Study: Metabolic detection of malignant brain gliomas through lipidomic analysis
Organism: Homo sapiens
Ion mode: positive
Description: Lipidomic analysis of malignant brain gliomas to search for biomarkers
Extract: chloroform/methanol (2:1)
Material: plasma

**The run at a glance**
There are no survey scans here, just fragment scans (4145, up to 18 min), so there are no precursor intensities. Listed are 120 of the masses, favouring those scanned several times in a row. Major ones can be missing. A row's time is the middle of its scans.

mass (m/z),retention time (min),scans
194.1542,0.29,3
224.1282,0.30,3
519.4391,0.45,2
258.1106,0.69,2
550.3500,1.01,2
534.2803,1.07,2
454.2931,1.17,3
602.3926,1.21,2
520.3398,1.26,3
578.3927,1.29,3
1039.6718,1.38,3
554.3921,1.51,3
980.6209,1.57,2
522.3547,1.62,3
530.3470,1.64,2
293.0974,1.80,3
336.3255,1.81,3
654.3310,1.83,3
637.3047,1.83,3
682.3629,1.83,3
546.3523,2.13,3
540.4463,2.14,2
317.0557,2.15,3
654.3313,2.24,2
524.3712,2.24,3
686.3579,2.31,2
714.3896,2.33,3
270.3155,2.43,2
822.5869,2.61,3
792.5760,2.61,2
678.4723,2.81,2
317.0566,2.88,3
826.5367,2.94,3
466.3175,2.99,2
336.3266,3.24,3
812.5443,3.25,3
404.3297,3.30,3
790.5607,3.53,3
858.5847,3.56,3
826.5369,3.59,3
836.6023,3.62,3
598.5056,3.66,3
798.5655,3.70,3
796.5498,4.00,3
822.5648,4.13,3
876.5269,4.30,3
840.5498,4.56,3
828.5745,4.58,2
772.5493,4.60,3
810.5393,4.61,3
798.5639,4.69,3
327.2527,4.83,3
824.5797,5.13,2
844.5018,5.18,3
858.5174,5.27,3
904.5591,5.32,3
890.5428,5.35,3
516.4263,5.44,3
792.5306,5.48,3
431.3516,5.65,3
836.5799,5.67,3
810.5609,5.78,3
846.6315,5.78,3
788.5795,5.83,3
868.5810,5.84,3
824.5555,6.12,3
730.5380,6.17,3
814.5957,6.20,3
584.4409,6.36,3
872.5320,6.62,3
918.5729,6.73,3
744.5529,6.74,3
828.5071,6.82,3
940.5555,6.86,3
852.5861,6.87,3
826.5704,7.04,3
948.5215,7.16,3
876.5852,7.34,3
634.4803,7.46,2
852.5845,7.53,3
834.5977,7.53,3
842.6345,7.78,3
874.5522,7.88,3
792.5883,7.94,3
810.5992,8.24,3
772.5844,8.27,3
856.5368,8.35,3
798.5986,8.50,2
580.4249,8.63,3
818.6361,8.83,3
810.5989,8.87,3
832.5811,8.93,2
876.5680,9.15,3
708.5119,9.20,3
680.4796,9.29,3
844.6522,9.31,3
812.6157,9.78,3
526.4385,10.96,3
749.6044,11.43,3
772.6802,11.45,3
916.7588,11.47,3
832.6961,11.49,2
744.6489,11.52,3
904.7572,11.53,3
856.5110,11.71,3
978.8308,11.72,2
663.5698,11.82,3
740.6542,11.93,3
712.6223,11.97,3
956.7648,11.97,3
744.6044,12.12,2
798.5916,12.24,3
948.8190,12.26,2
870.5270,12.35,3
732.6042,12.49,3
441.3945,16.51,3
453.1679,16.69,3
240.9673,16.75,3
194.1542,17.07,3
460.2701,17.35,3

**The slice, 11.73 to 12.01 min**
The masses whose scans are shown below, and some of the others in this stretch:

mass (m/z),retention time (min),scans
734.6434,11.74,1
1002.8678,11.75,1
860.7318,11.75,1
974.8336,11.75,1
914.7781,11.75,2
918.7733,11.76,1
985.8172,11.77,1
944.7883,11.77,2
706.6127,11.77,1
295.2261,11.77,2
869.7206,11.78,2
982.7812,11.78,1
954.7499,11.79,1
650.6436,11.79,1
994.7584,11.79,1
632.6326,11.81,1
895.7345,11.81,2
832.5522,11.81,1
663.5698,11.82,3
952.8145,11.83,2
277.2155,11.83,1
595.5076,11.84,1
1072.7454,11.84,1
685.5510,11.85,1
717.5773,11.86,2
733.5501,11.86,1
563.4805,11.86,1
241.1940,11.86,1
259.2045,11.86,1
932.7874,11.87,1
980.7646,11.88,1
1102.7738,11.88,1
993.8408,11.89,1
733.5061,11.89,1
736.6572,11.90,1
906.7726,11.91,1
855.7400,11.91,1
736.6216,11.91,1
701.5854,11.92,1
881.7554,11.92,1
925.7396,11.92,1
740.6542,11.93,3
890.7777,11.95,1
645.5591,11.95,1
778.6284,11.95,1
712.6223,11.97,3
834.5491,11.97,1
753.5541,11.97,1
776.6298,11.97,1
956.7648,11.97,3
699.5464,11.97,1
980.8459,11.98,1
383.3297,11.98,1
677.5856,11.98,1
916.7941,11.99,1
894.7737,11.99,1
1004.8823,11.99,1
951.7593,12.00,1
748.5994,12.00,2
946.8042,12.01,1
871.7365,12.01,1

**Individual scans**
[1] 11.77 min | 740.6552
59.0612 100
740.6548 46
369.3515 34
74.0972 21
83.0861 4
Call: Best ion formula, uncertain: C48H86NO4+. This scan alone may not settle the call.

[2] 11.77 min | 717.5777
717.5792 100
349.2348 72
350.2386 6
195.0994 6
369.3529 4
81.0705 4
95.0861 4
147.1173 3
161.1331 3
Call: Tentatively CCCCCCCCC=CCCCCCCCC(=O)OC(=O)OC1CCC2(C)C(=CCC3C2CCC2(C)C(C(C)CCCC(C)C)CCC32)C1 or a related isomer (C46H78O4, [M+Na]+). This ion alone may not settle the call.
Annotated peaks:
717.5792: precursor
349.2348: C19H34NaO4+
195.0994: C9H16NaO3+
147.1173: C11H15+
95.0861: C7H11+
81.0705: C6H9+

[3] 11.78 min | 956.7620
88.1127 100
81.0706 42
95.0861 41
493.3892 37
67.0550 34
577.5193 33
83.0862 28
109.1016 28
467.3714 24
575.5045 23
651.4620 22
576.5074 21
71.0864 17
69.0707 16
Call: Low-mass fragments fit 109.1016 C8H13+, 95.0861 C7H11+, 88.1127 C5H14N+, 83.0862 C6H11+, 81.0706 C6H9+, 71.0864 C5H11+, 69.0707 C5H9+, 67.0550 C5H7+.

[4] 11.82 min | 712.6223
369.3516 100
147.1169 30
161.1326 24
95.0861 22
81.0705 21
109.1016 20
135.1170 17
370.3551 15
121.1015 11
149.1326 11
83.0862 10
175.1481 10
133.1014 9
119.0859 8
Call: Tentatively CCCCCCCCC=CCCCCCCCC(=O)OC(=O)OC1CCC2(C)C(=CCC3C2CCC2(C)C(C(C)CCCC(C)C)CCC32)C1 or a related isomer (C46H78O4, [M+NH4]+). Class: Steroids and steroid derivatives.
Annotated peaks:
369.3516: C27H45+
175.1481: C13H19+
161.1326: C12H17+
149.1326: C11H17+
147.1169: C11H15+
135.1170: C10H15+
133.1014: C10H13+
121.1015: C9H13+
119.0859: C9H11+
109.1016: C8H13+
95.0861: C7H11+
83.0862: C6H11+
81.0705: C6H9+

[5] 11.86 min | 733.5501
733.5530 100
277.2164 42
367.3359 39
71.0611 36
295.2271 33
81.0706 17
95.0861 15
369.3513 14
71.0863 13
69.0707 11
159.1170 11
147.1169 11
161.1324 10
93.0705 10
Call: Elutes with scan 2, and the two masses fit one molecule, C46H78O4, as [M+Na]+ there and [M+K]+ here. From this scan alone: Low-mass fragments fit 161.1324 C12H17+, 159.1170 C12H15+, 147.1169 C11H15+, 95.0861 C7H11+, 93.0705 C7H9+, 81.0706 C6H9+, 71.0863 C5H11+, 71.0611 C3H7N2+, 69.0707 C5H9+. Ranked ion formulas (unconfirmed): C39H78N2O8P+ 0.09.

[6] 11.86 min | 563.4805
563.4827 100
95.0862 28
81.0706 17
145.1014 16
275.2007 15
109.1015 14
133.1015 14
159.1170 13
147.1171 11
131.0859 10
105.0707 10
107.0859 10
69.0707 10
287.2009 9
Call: Ranked ion formulas (unconfirmed): C39H63O2+ 0.72. Assuming C39H63O2+: assigned product ions: 287.2009 C19H27O2+, 275.2007 C18H27O2+, 159.1170 C12H15+, 147.1171 C11H15+, 145.1014 C11H13+, 133.1015 C10H13+, 131.0859 C10H11+, 109.1015 C8H13+, 107.0859 C8H11+, 105.0707 C8H9+, 95.0862 C7H11+, 81.0706 C6H9+, 69.0707 C5H9+.

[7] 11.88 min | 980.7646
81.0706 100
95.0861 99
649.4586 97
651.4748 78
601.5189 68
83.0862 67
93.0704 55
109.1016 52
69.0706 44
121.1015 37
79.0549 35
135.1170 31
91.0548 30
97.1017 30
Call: Low-mass fragments fit 135.1170 C10H15+, 121.1015 C9H13+, 109.1016 C8H13+, 97.1017 C7H13+, 95.0861 C7H11+, 93.0704 C7H9+, 91.0548 C7H7+, 83.0862 C6H11+, 81.0706 C6H9+, 79.0549 C6H7+, 69.0706 C5H9+. Possible markers: 91.0548 (benzyl or tropylium).

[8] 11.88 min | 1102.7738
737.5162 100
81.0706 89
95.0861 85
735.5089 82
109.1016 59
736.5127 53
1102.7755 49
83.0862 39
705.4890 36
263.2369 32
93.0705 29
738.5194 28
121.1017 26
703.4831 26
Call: Low-mass fragments fit 121.1017 C9H13+, 109.1016 C8H13+, 95.0861 C7H11+, 93.0705 C7H9+, 83.0862 C6H11+, 81.0706 C6H9+.

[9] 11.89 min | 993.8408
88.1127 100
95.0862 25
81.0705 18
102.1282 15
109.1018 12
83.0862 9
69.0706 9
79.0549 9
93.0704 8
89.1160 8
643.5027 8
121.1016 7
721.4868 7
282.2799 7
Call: Low-mass fragments fit 121.1016 C9H13+, 109.1018 C8H13+, 102.1282 C6H16N+, 95.0862 C7H11+, 93.0704 C7H9+, 88.1127 C5H14N+, 83.0862 C6H11+, 81.0705 C6H9+, 79.0549 C6H7+, 69.0706 C5H9+.

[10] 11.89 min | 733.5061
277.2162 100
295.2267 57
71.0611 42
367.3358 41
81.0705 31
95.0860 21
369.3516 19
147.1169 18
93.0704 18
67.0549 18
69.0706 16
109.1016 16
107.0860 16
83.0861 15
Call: Low-mass fragments fit 147.1169 C11H15+, 109.1016 C8H13+, 107.0860 C8H11+, 95.0860 C7H11+, 93.0704 C7H9+, 83.0861 C6H11+, 81.0705 C6H9+, 71.0611 C3H7N2+, 69.0706 C5H9+, 67.0549 C5H7+.

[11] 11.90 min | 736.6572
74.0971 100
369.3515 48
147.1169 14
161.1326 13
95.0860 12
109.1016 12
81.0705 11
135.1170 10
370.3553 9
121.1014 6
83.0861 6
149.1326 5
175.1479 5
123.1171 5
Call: Best ion formula, uncertain: C49H86NO3+.
Annotated peaks:
369.3515: C27H45+
175.1479: C13H19+
161.1326: C12H17+
149.1326: C11H17+
147.1169: C11H15+
135.1170: C10H15+
123.1171: C9H15+
121.1014: C9H13+
109.1016: C8H13+
95.0860: C7H11+
83.0861: C6H11+
81.0705: C6H9+

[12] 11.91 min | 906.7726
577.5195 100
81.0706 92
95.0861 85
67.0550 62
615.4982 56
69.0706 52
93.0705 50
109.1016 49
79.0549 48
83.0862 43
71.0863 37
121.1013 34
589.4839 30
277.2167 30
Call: Best ion formula, uncertain: C55H104NO8+.
Annotated peaks:
589.4839: C37H65O5+
577.5195: C37H69O4+
277.2167: C18H29O2+
121.1013: C9H13+
109.1016: C8H13+
95.0861: C7H11+
93.0705: C7H9+
83.0862: C6H11+
81.0706: C6H9+
79.0549: C6H7+
71.0863: C5H11+
69.0706: C5H9+
67.0550: C5H7+

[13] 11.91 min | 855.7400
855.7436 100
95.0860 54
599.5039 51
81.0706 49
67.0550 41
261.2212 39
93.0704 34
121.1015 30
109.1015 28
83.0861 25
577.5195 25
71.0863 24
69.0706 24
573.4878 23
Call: Low-mass fragments fit 121.1015 C9H13+, 109.1015 C8H13+, 95.0860 C7H11+, 93.0704 C7H9+, 83.0861 C6H11+, 81.0706 C6H9+, 71.0863 C5H11+, 69.0706 C5H9+, 67.0550 C5H7+.

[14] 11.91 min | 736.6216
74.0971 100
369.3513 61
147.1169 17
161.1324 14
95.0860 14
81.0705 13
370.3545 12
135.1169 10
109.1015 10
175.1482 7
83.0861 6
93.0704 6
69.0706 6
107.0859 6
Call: Best ion formula, uncertain: C46H83NNaO4+. This ion alone may not settle the call.
Annotated peaks:
175.1482: C13H19+
161.1324: C12H17+
147.1169: C11H15+
135.1169: C10H15+
109.1015: C8H13+
107.0859: C8H11+
95.0860: C7H11+
93.0704: C7H9+
83.0861: C6H11+
81.0705: C6H9+
74.0971: C4H12N+
69.0706: C5H9+

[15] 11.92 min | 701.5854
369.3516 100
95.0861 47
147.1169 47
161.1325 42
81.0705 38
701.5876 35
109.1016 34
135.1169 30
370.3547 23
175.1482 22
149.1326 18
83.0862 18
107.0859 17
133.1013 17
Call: Best ion formula, uncertain: C46H78NaO3+. This ion alone may not settle the call.
Annotated peaks:
701.5876: precursor
175.1482: C13H19+
161.1325: C12H17+
149.1326: C11H17+
147.1169: C11H15+
135.1169: C10H15+
133.1013: C10H13+
109.1016: C8H13+
107.0859: C8H11+
95.0861: C7H11+
83.0862: C6H11+
81.0705: C6H9+

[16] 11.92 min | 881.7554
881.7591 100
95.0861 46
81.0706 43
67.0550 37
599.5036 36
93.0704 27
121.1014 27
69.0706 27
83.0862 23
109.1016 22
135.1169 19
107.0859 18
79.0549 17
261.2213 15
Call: Ion C55H102NaO6+, likely [M+Na]+ of C55H102O6; structure open. This scan alone may not settle the call.
Annotated peaks:
881.7591: precursor
135.1169: C10H15+
121.1014: C9H13+
109.1016: C8H13+
107.0859: C8H11+
95.0861: C7H11+
93.0704: C7H9+
83.0862: C6H11+
81.0706: C6H9+
79.0549: C6H7+
69.0706: C5H9+
67.0550: C5H7+

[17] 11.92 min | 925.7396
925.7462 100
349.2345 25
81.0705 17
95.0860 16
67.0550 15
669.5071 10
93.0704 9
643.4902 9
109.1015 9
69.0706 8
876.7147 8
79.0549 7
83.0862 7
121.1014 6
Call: Best ion formula, uncertain: C56H100NaO8+.

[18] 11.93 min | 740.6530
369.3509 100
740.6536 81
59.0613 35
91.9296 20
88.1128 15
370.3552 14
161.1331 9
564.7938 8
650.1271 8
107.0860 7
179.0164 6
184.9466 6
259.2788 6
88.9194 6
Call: Best ion formula, uncertain: C48H86NO4+. This scan alone may not settle the call.
Annotated peaks:
740.6536: precursor
369.3509: C27H45+
161.1331: C12H17+
107.0860: C8H11+

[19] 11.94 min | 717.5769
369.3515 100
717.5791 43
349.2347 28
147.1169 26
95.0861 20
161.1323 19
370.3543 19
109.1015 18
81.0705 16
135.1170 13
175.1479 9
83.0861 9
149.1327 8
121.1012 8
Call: Tentatively CCCCCCCCC=CCCCCCCCC(=O)OC(=O)OC1CCC2(C)C(=CCC3C2CCC2(C)C(C(C)CCCC(C)C)CCC32)C1 or a related isomer (C46H78O4, [M+Na]+). This ion alone may not settle the call.
Annotated peaks:
717.5791: precursor
349.2347: C19H34NaO4+
175.1479: C13H19+
161.1323: C12H17+
149.1327: C11H17+
147.1169: C11H15+
135.1170: C10H15+
121.1012: C9H13+
109.1015: C8H13+
95.0861: C7H11+
83.0861: C6H11+
81.0705: C6H9+

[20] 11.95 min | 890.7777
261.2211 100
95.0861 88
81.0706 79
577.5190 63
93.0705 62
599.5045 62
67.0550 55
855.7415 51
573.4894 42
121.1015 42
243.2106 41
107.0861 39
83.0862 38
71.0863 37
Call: Best ion formula, uncertain: C55H104NO7+.
Annotated peaks:
855.7415: C55H99O6+ (H2O + NH3 lost)
577.5190: C37H69O4+
573.4894: C37H65O4+
261.2211: C18H29O+
243.2106: C18H27+
121.1015: C9H13+
107.0861: C8H11+
95.0861: C7H11+
93.0705: C7H9+
83.0862: C6H11+
81.0706: C6H9+
71.0863: C5H11+
67.0550: C5H7+

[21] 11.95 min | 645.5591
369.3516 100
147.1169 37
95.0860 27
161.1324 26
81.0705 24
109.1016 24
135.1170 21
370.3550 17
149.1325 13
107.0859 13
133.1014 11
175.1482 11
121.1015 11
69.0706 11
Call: Probably CE 18:4, C45H72O2, as [M+H]+.
Annotated peaks:
369.3516: C27H45+
175.1482: C13H19+
161.1324: C12H17+
149.1325: C11H17+
147.1169: C11H15+
135.1170: C10H15+
133.1014: C10H13+
121.1015: C9H13+
109.1016: C8H13+
107.0859: C8H11+
95.0860: C7H11+
81.0705: C6H9+
69.0706: C5H9+

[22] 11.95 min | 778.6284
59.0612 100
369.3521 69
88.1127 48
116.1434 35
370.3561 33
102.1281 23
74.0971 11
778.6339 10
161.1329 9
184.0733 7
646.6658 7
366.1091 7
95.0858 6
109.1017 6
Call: Low-mass fragments fit 161.1329 C12H17+, 116.1434 C7H18N+, 109.1017 C8H13+, 102.1281 C6H16N+, 95.0858 C7H11+, 88.1127 C5H14N+, 74.0971 C4H12N+, 59.0612 C2H7N2+.

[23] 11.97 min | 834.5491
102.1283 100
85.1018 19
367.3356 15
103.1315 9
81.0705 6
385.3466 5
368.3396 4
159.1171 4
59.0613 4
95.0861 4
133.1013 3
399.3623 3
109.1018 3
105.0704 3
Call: Low-mass fragments fit 102.1283 C6H16N+, 85.1018 C6H13+, 81.0705 C6H9+.

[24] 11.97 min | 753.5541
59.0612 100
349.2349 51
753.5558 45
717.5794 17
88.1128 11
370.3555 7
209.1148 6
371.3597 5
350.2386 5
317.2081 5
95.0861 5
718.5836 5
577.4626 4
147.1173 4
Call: Neutral losses: HCl to 717.5794. Low-mass fragments fit 95.0861 C7H11+, 88.1128 C5H14N+, 59.0612 C2H7N2+.

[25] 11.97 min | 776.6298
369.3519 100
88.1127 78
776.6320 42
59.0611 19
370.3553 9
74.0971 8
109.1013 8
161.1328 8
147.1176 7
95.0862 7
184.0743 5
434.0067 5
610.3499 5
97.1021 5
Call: Low-mass fragments fit 161.1328 C12H17+, 147.1176 C11H15+, 109.1013 C8H13+, 95.0862 C7H11+, 88.1127 C5H14N+, 74.0971 C4H12N+, 59.0611 C2H7N2+.

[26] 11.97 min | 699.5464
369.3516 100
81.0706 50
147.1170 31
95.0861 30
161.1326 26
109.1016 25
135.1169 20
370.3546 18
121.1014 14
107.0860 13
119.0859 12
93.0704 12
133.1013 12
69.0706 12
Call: Low-mass fragments fit 161.1326 C12H17+, 147.1170 C11H15+, 135.1169 C10H15+, 133.1013 C10H13+, 121.1014 C9H13+, 119.0859 C9H11+, 109.1016 C8H13+, 107.0860 C8H11+, 95.0861 C7H11+, 93.0704 C7H9+, 81.0706 C6H9+, 69.0706 C5H9+. Ranked ion formulas (unconfirmed): C39H75N2O8+ 0.25; C39H76N2O6P+ 0.15.

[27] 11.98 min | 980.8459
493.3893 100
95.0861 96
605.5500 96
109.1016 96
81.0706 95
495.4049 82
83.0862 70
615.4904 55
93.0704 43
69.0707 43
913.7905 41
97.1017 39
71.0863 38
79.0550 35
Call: Low-mass fragments fit 109.1016 C8H13+, 97.1017 C7H13+, 95.0861 C7H11+, 93.0704 C7H9+, 83.0862 C6H11+, 81.0706 C6H9+, 79.0550 C6H7+, 71.0863 C5H11+, 69.0707 C5H9+.

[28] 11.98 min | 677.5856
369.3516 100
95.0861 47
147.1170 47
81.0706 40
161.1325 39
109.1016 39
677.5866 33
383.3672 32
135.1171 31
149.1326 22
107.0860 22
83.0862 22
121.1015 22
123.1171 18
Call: Elutes with scan 4, and the two masses fit one molecule, C46H78O4, as [M+NH4]+ there and [M+H-H2O]+ here. So this ion is probably C46H77O3+.
Annotated peaks:
677.5866: precursor
383.3672: C28H47+
369.3516: C27H45+
161.1325: C12H17+
149.1326: C11H17+
147.1170: C11H15+
135.1171: C10H15+
123.1171: C9H15+
121.1015: C9H13+
109.1016: C8H13+
107.0860: C8H11+
95.0861: C7H11+
83.0862: C6H11+
81.0706: C6H9+
Structure candidates for C46H76O3 [M+H]+, most likely first:
CCCCCCc1oc(CCCCCCC(=O)OC2CCC3(C)C(=CCC4C3CCC3(C)C(C(C)CCCC(C)C)CCC43)C2)c(C)c1C, p=0.11
CCCCc1oc(CCCCCCCCC(=O)OC2CCC3(C)C(=CCC4C3CCC3(C)C(C(C)CCCC(C)C)CCC43)C2)c(C)c1C, p=0.05
something else, p=0.84

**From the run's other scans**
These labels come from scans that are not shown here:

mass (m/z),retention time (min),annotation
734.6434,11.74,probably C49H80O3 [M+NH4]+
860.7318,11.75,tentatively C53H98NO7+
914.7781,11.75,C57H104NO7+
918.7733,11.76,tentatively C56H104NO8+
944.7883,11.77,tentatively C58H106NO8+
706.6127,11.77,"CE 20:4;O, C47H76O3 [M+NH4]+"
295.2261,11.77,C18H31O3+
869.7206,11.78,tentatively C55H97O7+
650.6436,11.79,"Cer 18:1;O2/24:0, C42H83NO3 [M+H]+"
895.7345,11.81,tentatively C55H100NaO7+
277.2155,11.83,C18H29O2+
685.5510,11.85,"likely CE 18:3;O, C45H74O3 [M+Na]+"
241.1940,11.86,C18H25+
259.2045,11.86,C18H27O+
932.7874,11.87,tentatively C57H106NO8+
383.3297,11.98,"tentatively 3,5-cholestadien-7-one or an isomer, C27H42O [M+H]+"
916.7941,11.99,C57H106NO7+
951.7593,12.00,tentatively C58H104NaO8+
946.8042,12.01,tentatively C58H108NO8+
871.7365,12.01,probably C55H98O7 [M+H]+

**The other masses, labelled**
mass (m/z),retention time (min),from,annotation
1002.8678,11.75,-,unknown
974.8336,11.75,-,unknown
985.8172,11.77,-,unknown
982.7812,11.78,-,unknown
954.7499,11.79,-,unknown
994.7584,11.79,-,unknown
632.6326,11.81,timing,probably [M+H-H2O]+ of the molecule that gives 650.6436 (Cer 18:1;O2/24:0)
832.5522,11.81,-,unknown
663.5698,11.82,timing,probably [M+H]+ of the molecule that gives 685.5510 (likely CE 18:3;O)
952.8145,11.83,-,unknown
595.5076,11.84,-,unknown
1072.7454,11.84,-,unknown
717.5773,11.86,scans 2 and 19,"tentatively CCCCCCCCC=CCCCCCCCC(=O)OC(=O)OC1CCC2(C)C(=CCC3C2CCC2(C)C(C(C)CCCC(C)C)CCC32)C1 or an isomer, C46H78O4 [M+Na]+"
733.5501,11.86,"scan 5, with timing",probably [M+K]+ of the molecule that gives 717.5773 (C46H78O4)
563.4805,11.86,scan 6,unknown
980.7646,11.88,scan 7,unknown
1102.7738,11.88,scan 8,unknown
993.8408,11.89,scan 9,unknown
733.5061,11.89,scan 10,unknown
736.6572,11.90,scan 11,tentatively C49H86NO3+
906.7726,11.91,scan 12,tentatively C55H104NO8+
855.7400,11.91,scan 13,unknown
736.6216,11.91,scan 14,tentatively C46H83NNaO4+
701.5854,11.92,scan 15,tentatively C46H78NaO3+
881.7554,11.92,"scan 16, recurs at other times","probably C55H102O6 [M+Na]+ (perhaps background, or a peak's tail)"
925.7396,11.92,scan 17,perhaps an isotope peak of C56H100NaO8+
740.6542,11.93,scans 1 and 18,tentatively C48H86NO4+
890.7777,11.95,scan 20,tentatively C55H104NO7+
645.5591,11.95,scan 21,"likely CE 18:4, C45H72O2 [M+H]+"
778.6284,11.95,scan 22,unknown
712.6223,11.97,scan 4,"tentatively CCCCCCCCC=CCCCCCCCC(=O)OC(=O)OC1CCC2(C)C(=CCC3C2CCC2(C)C(C(C)CCCC(C)C)CCC32)C1 or an isomer, C46H78O4 [M+NH4]+"
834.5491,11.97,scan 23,unknown
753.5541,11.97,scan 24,unknown
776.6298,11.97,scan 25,unknown
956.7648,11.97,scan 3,unknown
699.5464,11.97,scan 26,unknown
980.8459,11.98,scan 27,unknown
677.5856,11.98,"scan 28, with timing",probably [M+H-H2O]+ of the molecule that gives 712.6223 (C46H78O4)
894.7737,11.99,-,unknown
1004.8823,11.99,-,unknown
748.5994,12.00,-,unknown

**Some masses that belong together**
- At 11.79 min, 2 masses probably come from one molecule, Cer 18:1;O2/24:0 (C42H83NO3): 650.6436 [M+H]+ and 632.6326 [M+H-H2O]+.
- At 11.85 min, 2 masses probably come from one molecule, likely CE 18:3;O (C45H74O3): 685.5510 [M+Na]+ and 663.5698 [M+H]+.
- At 11.86 min, 2 masses probably come from one molecule, tentatively CCCCCCCCC=CCCCCCCCC(=O)OC(=O)OC1CCC2(C)C(=CCC3C2CCC2(C)C(C(C)CCCC(C)C)CCC32)C1 or an isomer (C46H78O4): 717.5773 [M+Na]+ and 733.5501 [M+K]+.
- At 11.97 min, 2 masses probably come from one molecule, tentatively CCCCCCCCC=CCCCCCCCC(=O)OC(=O)OC1CCC2(C)C(=CCC3C2CCC2(C)C(C(C)CCCC(C)C)CCC32)C1 or an isomer (C46H78O4): 712.6223 [M+NH4]+ and 677.5856 [M+H-H2O]+.